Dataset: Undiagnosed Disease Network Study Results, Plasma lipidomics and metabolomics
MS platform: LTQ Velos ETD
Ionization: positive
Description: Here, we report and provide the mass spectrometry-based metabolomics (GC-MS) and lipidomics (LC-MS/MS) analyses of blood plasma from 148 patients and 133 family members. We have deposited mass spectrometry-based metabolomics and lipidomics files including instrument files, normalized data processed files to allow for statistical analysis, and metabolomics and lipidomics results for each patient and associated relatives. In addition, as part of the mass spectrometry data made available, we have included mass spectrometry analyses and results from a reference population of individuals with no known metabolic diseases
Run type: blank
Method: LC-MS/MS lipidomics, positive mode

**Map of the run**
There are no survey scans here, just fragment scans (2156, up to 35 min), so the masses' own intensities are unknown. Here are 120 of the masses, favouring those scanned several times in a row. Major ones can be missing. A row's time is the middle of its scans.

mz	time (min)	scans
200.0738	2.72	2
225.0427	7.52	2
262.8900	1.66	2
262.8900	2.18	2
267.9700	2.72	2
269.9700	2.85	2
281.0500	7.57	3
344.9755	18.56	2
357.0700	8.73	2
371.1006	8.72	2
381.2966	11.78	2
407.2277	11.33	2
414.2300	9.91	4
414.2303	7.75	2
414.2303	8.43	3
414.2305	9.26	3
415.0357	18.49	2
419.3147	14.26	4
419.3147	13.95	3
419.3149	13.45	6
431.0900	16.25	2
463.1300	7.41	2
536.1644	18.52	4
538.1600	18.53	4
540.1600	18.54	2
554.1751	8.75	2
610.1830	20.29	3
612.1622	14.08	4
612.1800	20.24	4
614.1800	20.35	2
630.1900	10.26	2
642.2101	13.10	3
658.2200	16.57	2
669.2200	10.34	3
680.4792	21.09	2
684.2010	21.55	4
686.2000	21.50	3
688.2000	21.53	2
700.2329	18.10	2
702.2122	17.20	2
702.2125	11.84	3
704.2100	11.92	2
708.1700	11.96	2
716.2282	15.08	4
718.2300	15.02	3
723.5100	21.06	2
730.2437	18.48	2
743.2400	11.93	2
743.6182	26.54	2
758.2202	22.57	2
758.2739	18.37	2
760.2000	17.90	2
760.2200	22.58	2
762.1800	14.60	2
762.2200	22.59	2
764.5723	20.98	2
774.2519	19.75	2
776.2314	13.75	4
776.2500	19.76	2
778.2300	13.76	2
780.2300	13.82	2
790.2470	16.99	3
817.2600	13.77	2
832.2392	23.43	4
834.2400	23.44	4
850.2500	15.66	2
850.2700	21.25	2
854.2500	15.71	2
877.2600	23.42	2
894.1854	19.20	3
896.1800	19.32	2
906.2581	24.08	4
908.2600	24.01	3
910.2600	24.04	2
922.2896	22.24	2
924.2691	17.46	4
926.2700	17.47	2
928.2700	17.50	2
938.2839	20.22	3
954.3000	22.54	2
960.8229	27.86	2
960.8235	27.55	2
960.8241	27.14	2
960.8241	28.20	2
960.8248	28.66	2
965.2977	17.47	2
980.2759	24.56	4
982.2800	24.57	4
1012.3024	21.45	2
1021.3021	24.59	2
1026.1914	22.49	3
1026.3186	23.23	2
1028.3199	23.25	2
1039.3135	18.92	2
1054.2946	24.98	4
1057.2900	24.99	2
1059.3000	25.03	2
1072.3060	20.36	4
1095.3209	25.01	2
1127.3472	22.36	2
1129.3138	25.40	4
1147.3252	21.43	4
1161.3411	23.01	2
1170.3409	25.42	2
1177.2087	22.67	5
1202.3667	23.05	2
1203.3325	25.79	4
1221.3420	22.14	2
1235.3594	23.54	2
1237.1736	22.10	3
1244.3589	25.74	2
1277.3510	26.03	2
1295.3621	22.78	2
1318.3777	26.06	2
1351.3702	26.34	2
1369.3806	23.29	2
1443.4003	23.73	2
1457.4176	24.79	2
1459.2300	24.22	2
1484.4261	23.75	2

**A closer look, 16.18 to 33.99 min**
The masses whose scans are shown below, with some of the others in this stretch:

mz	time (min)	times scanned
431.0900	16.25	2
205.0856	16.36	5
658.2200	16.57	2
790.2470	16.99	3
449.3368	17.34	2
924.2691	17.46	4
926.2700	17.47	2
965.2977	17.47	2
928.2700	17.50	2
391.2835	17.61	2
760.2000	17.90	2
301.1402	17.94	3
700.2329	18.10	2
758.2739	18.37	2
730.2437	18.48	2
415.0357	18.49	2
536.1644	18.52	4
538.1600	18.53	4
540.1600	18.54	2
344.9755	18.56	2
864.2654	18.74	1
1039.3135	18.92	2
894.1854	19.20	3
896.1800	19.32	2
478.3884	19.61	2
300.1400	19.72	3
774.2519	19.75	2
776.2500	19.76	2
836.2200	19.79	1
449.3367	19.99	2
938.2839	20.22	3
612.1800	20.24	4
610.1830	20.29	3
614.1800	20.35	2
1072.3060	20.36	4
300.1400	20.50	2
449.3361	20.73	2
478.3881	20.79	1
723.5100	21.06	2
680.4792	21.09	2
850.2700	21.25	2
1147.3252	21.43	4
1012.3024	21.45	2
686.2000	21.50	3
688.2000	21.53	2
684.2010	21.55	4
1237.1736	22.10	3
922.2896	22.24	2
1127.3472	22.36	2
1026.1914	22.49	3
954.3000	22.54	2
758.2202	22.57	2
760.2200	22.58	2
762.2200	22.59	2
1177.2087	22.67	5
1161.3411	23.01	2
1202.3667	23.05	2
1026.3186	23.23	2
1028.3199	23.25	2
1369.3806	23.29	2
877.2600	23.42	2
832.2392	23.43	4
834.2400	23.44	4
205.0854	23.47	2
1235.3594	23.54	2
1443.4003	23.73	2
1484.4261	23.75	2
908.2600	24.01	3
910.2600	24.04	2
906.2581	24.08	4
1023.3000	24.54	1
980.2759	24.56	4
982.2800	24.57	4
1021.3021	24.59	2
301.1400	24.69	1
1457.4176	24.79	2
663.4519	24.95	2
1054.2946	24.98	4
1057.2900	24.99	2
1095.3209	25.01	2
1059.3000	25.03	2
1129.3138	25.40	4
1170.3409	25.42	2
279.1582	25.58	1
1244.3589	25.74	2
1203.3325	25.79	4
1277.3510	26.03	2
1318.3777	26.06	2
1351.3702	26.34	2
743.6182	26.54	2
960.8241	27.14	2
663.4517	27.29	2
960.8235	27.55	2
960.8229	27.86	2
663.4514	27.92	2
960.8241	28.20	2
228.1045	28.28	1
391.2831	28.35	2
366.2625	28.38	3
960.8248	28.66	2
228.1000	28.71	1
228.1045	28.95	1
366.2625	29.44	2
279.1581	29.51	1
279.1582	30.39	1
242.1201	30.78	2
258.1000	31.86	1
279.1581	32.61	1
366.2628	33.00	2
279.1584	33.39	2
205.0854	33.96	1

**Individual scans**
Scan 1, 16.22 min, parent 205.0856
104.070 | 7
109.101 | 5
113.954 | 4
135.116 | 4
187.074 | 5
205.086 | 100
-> Ion formula probably C12H13O3+.

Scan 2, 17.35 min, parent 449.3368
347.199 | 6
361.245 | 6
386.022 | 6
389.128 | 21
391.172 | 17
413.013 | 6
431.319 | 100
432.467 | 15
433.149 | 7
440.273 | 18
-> Ion formula probably C26H45N2O4+. Some main peaks are unassigned, so the spectrum may be mixed.

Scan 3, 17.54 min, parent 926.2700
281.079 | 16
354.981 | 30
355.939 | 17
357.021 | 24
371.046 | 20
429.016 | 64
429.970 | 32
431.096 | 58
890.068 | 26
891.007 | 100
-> Likely siloxane background ion. A better scan would help confirm this. (p = 0.92)

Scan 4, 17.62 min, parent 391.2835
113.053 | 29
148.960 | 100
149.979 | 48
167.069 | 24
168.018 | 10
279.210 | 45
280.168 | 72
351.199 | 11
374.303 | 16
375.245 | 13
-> Ion formula probably C24H39O4+. Some main peaks are unassigned, so the spectrum may be mixed.

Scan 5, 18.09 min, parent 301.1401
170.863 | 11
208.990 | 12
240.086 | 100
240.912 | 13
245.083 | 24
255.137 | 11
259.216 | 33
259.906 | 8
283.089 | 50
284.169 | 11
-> Ion formula probably C14H17N6O2+.

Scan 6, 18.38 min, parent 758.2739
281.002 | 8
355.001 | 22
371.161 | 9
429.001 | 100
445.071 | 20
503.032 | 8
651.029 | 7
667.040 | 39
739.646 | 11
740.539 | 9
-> Likely siloxane background ion. A better scan would help confirm this. (p = 0.93)

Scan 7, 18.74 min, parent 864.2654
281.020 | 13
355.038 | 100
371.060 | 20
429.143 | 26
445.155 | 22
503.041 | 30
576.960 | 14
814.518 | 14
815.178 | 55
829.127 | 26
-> Likely siloxane background ion. A better scan would help confirm this. (p = 0.93)

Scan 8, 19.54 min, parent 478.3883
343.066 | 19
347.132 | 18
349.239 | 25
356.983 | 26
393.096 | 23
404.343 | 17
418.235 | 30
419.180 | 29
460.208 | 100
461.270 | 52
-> Ion formula probably C29H52NO4+. Some main peaks are unassigned, so the spectrum may be mixed.

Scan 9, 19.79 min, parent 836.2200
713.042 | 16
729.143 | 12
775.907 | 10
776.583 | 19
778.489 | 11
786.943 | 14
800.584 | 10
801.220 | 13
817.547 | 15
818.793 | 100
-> Likely siloxane background ion. A better scan would help confirm this. (p = 0.90)

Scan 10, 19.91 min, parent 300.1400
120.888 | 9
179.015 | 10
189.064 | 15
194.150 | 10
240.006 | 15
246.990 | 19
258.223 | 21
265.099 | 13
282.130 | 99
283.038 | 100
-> Losses from the precursor: H2O to 282.130.

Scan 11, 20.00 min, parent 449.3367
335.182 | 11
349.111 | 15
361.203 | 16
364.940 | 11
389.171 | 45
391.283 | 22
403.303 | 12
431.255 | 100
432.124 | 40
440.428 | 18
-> Ion formula probably C26H45N2O4+. A better scan would help confirm this. Some main peaks are unassigned, so the spectrum may be mixed.

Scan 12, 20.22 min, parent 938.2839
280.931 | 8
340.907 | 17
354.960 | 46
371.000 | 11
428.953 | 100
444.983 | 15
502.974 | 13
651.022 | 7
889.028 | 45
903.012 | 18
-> Likely siloxane background ion. A better scan would help confirm this. (p = 0.93)

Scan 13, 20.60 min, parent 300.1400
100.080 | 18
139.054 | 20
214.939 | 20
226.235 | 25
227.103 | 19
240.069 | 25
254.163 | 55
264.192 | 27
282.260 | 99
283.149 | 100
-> No confident match or formula.

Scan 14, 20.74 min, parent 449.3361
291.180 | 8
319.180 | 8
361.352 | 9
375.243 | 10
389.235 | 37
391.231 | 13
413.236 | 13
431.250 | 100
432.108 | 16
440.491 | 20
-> Ion formula probably C26H45N2O4+. A better scan would help confirm this. Some main peaks are unassigned, so the spectrum may be mixed.

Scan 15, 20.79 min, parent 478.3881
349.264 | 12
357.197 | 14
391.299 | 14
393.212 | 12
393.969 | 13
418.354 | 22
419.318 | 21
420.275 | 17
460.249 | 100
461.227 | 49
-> Ion formula probably C29H52NO4+. Some main peaks are unassigned, so the spectrum may be mixed.

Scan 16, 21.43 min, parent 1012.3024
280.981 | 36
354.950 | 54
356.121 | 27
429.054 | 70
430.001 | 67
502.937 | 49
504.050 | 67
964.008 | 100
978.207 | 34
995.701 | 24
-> Likely siloxane background ion. A better scan would help confirm this. (p = 0.93)

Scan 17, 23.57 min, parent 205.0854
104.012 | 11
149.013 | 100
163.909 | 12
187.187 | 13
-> Ion formula probably C12H13O3+. A better scan would help confirm this. Some main peaks are unassigned, so the spectrum may be mixed.

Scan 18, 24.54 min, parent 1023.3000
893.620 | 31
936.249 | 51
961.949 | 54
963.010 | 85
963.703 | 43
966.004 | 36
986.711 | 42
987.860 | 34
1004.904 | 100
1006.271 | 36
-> Ion formula probably C45H55N2O25+. This ion alone may not settle the call.

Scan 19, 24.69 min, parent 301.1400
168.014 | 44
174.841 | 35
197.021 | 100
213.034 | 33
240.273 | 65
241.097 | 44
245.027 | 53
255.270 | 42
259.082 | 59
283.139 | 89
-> Ion formula C16H22NaO4+; adduct and structure open. This ion alone may not settle the call.

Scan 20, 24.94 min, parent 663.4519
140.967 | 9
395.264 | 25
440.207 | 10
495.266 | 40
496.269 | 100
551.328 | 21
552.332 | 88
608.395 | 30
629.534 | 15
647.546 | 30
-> Likely Tris(2,4-di-tert-butylphenyl)phosphate, CC(C)(C)c1ccc(OP(=O)(Oc2ccc(C(C)(C)C)cc2C(C)(C)C)Oc2ccc(C(C)(C)C)cc2C(C)(C)C)c(C(C)(C)C)c1 (C42H63O4P, [M+H]+). Some main peaks are unassigned, so the spectrum may be mixed.

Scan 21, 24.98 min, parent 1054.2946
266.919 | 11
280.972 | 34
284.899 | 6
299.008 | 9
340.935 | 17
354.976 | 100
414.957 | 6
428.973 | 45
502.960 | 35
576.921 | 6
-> Likely siloxane background ion. A better scan would help confirm this. (p = 0.93)

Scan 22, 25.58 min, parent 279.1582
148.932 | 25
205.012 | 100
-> Ion formula C16H23O4+; adduct and structure open. A better scan would help confirm this. Some main peaks are unassigned, so the spectrum may be mixed.

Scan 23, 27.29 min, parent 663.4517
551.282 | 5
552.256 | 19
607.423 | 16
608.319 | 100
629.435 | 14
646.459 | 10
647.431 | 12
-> Ion formula C42H64O4P+; adduct and structure open. A better scan would help confirm this. Some main peaks are unassigned, so the spectrum may be mixed.

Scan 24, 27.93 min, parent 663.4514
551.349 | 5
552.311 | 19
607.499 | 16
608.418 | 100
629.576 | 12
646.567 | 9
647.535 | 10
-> Likely Tris(2,4-di-tert-butylphenyl)phosphate, CC(C)(C)c1ccc(OP(=O)(Oc2ccc(C(C)(C)C)cc2C(C)(C)C)Oc2ccc(C(C)(C)C)cc2C(C)(C)C)c(C(C)(C)C)c1 (C42H63O4P, [M+H]+). (p = 0.77). Class: Organic phosphoric acids and derivatives. A better scan would help confirm this.
Possible structures for C42H63O4P [M+H]+ (probability): 0.77 Tris(2,4-di-tert-butylphenyl)phosphate, CC(C)(C)c1ccc(OP(=O)(Oc2ccc(C(C)(C)C)cc2C(C)(C)C)Oc2ccc(C(C)(C)C)cc2C(C)(C)C)c(C(C)(C)C)c1; 0.23 something else

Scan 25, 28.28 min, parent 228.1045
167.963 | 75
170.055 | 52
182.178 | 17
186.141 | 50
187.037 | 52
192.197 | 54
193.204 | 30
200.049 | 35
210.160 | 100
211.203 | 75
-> Not annotated.

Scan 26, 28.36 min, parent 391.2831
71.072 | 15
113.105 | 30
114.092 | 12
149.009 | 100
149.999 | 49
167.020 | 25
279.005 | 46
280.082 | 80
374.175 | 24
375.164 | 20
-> Ion formula probably C24H39O4+. A better scan would help confirm this. Some main peaks are unassigned, so the spectrum may be mixed.

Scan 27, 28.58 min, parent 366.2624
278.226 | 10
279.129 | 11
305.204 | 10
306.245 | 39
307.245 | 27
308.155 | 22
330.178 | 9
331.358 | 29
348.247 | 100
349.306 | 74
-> Ion formula probably C21H36NO4+. Some main peaks are unassigned, so the spectrum may be mixed.

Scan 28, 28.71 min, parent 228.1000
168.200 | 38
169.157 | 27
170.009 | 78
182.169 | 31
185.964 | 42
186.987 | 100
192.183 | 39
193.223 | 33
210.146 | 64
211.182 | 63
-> Unassigned.

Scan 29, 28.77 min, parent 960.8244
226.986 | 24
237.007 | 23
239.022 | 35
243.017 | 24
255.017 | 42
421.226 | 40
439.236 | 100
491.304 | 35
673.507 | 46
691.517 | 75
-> Not annotated.

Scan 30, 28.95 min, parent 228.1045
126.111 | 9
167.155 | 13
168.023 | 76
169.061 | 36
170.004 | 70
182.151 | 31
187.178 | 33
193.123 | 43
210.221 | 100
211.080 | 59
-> Not annotated.

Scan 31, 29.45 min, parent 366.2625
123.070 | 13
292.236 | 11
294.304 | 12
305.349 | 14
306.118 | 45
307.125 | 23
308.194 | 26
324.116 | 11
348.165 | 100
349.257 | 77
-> Ion formula probably C21H36NO4+. A better scan would help confirm this. Some main peaks are unassigned, so the spectrum may be mixed.

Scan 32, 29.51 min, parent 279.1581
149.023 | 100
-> Ion C16H23O4+, likely [M+H]+ of C16H22O4; structure open. (p = 0.83). Class: Benzene and substituted derivatives.
Possible structures for C16H22O4 [M+H]+ (probability): 0.26 Dibutyl phthalate, CCCCOC(=O)c1ccccc1C(=O)OCCCC; 0.06 Octyl hydrogen phthalate, CCCCCCCCOC(=O)c1ccccc1C(=O)O; 0.06 Diisobutyl phthalate, CC(C)COC(=O)c1ccccc1C(=O)OCC(C)C; 0.62 something else
Assigned peaks: 149.023 C8H5O3+ (C8H18O lost)

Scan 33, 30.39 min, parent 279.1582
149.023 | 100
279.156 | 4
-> Ion C16H23O4+, likely [M+H]+ of C16H22O4; structure open. (p = 0.72). Class: Benzene and substituted derivatives. A better scan would help confirm this.
Possible structures for C16H22O4 [M+H]+ (probability): 0.25 Dibutyl phthalate, CCCCOC(=O)c1ccccc1C(=O)OCCCC; 0.06 Diisobutyl phthalate, CC(C)COC(=O)c1ccccc1C(=O)OCC(C)C; 0.06 Octyl hydrogen phthalate, CCCCCCCCOC(=O)c1ccccc1C(=O)O; 0.63 something else
Assigned peaks: 279.156 precursor; 149.023 C8H5O3+ (C8H18O lost)

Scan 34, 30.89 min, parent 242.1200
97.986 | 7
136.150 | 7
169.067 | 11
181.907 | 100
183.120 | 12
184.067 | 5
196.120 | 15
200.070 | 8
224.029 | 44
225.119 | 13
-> Ion formula probably C12H20NO2S+. A better scan would help confirm this. Some main peaks are unassigned, so the spectrum may be mixed.

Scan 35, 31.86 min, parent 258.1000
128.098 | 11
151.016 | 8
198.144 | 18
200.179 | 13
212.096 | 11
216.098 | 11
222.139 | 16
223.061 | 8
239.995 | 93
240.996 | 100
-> Losses from the precursor: CH2O2 to 212.096.

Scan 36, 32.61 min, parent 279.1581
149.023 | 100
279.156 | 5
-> Ion C16H23O4+, likely [M+H]+ of C16H22O4; structure open. (p = 0.84).
Possible structures for C16H22O4 [M+H]+ (probability): 0.26 Dibutyl phthalate, CCCCOC(=O)c1ccccc1C(=O)OCCCC; 0.06 Octyl hydrogen phthalate, CCCCCCCCOC(=O)c1ccccc1C(=O)O; 0.06 Diisobutyl phthalate, CC(C)COC(=O)c1ccccc1C(=O)OCC(C)C; 0.62 something else
Assigned peaks: 279.156 precursor; 149.023 C8H5O3+ (C8H18O lost)

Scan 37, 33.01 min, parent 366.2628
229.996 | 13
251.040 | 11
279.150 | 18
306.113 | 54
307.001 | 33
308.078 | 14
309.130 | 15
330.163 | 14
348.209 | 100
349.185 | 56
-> Ion formula probably C21H36NO4+. A better scan would help confirm this. Some main peaks are unassigned, so the spectrum may be mixed.

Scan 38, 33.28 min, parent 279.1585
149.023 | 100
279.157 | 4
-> Ion C16H23O4+, likely [M+H]+ of C16H22O4; structure open. (p = 0.84). Class: Benzene and substituted derivatives.
Possible structures for C16H22O4 [M+H]+ (probability): 0.26 Dibutyl phthalate, CCCCOC(=O)c1ccccc1C(=O)OCCCC; 0.06 Octyl hydrogen phthalate, CCCCCCCCOC(=O)c1ccccc1C(=O)O; 0.06 Diisobutyl phthalate, CC(C)COC(=O)c1ccccc1C(=O)OCC(C)C; 0.62 something else
Assigned peaks: 279.157 precursor; 149.023 C8H5O3+ (C8H18O lost)

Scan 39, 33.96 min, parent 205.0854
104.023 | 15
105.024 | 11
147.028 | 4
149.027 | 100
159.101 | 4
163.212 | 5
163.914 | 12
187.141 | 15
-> Ion formula probably C12H13O3+. Some main peaks are unassigned, so the spectrum may be mixed.

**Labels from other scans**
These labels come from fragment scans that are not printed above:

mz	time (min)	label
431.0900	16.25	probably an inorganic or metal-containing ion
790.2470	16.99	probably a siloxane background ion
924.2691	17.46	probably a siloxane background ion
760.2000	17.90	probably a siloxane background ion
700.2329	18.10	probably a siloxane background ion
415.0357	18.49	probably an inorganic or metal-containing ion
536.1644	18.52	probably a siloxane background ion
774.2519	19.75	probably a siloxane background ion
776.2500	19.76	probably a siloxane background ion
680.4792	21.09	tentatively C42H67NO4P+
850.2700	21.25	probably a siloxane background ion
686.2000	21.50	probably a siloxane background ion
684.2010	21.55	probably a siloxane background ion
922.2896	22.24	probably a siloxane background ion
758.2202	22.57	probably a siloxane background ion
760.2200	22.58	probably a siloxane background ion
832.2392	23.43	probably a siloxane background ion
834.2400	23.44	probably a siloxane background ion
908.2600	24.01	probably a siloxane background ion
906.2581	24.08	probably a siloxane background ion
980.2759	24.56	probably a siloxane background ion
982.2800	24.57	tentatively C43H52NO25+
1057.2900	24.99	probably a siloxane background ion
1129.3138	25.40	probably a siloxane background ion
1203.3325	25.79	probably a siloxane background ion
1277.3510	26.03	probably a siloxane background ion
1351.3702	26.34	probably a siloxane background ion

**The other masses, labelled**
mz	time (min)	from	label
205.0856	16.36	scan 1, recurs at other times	tentatively C12H13O3+ (perhaps background, or a peak's tail)
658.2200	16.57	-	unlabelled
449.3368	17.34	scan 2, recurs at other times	tentatively C26H45N2O4+ (the spectrum may be mixed) (perhaps background, or a peak's tail)
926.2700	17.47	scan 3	probably a siloxane background ion
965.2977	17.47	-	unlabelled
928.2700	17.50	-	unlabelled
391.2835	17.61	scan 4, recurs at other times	tentatively C24H39O4+ (the spectrum may be mixed) (perhaps background, or a peak's tail)
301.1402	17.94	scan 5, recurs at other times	tentatively C14H17N6O2+ (perhaps background, or a peak's tail)
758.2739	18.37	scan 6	probably a siloxane background ion
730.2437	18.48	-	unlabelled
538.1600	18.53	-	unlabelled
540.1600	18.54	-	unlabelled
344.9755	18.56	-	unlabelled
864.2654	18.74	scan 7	probably a siloxane background ion
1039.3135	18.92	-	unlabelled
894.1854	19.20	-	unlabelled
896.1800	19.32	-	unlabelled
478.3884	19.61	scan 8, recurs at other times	tentatively C29H52NO4+ (the spectrum may be mixed) (perhaps background, or a peak's tail)
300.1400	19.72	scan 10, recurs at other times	unlabelled (perhaps background, or a peak's tail)
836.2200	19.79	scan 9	probably a siloxane background ion
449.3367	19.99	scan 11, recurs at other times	tentatively C26H45N2O4+ (the spectrum may be mixed) (perhaps background, or a peak's tail)
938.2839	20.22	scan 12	probably a siloxane background ion
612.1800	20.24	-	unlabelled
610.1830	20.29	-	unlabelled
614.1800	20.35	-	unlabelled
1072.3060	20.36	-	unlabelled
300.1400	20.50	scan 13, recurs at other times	unlabelled (perhaps background, or a peak's tail)
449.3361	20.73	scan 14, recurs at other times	tentatively C26H45N2O4+ (the spectrum may be mixed) (perhaps background, or a peak's tail)
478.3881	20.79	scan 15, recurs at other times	tentatively C29H52NO4+ (the spectrum may be mixed) (perhaps background, or a peak's tail)
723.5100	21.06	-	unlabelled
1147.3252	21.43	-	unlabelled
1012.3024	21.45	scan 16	probably a siloxane background ion
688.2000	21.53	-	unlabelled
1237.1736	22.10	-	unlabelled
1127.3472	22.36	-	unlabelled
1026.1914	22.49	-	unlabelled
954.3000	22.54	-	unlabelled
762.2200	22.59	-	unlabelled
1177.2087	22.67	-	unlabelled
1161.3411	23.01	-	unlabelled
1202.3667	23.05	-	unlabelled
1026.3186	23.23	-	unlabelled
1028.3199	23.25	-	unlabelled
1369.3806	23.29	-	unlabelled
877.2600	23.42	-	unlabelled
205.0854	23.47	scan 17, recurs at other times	tentatively C12H13O3+ (the spectrum may be mixed) (perhaps background, or a peak's tail)
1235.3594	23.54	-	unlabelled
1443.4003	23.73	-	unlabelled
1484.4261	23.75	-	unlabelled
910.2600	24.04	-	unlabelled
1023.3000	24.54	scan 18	tentatively C45H55N2O25+
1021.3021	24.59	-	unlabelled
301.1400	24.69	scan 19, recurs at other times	probably C16H22NaO4+ (perhaps background, or a peak's tail)
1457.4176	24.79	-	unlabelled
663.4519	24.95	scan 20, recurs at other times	likely Tris(2,4-di-tert-butylphenyl)phosphate, C42H63O4P [M+H]+ (the spectrum may be mixed), usually a lab contaminant (perhaps background, or a peak's tail)
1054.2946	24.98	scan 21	probably a siloxane background ion
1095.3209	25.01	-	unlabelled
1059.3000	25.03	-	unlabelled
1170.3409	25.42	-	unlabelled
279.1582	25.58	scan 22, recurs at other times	probably C16H23O4+ (the spectrum may be mixed) (perhaps background, or a peak's tail)
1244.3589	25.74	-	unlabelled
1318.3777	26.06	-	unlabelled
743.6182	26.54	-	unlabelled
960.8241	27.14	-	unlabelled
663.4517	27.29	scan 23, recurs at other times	probably C42H64O4P+ (the spectrum may be mixed) (perhaps background, or a peak's tail)
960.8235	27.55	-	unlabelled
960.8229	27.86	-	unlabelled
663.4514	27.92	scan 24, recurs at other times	likely Tris(2,4-di-tert-butylphenyl)phosphate, C42H63O4P [M+H]+, usually a lab contaminant (perhaps background, or a peak's tail)
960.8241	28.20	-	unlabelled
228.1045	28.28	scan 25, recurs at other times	unlabelled (perhaps background, or a peak's tail)
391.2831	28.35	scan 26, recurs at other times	tentatively C24H39O4+ (the spectrum may be mixed) (perhaps background, or a peak's tail)
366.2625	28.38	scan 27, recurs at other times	tentatively C21H36NO4+ (the spectrum may be mixed) (perhaps background, or a peak's tail)
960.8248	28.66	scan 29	unlabelled
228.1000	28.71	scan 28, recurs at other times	unlabelled (perhaps background, or a peak's tail)
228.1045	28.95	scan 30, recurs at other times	unlabelled (perhaps background, or a peak's tail)
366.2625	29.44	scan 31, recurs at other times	tentatively C21H36NO4+ (the spectrum may be mixed) (perhaps background, or a peak's tail)
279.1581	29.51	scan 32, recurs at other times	probably C16H22O4 [M+H]+ (perhaps background, or a peak's tail)
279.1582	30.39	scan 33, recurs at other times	probably C16H22O4 [M+H]+ (perhaps background, or a peak's tail)
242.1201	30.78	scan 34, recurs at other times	tentatively C12H20NO2S+ (the spectrum may be mixed) (perhaps background, or a peak's tail)
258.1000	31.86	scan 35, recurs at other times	unlabelled (perhaps background, or a peak's tail)
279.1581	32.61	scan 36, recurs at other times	probably C16H22O4 [M+H]+ (perhaps background, or a peak's tail)
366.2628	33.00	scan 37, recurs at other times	tentatively C21H36NO4+ (the spectrum may be mixed) (perhaps background, or a peak's tail)
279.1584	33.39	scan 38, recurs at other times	probably C16H22O4 [M+H]+ (perhaps background, or a peak's tail)
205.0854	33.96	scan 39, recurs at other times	tentatively C12H13O3+ (the spectrum may be mixed) (perhaps background, or a peak's tail)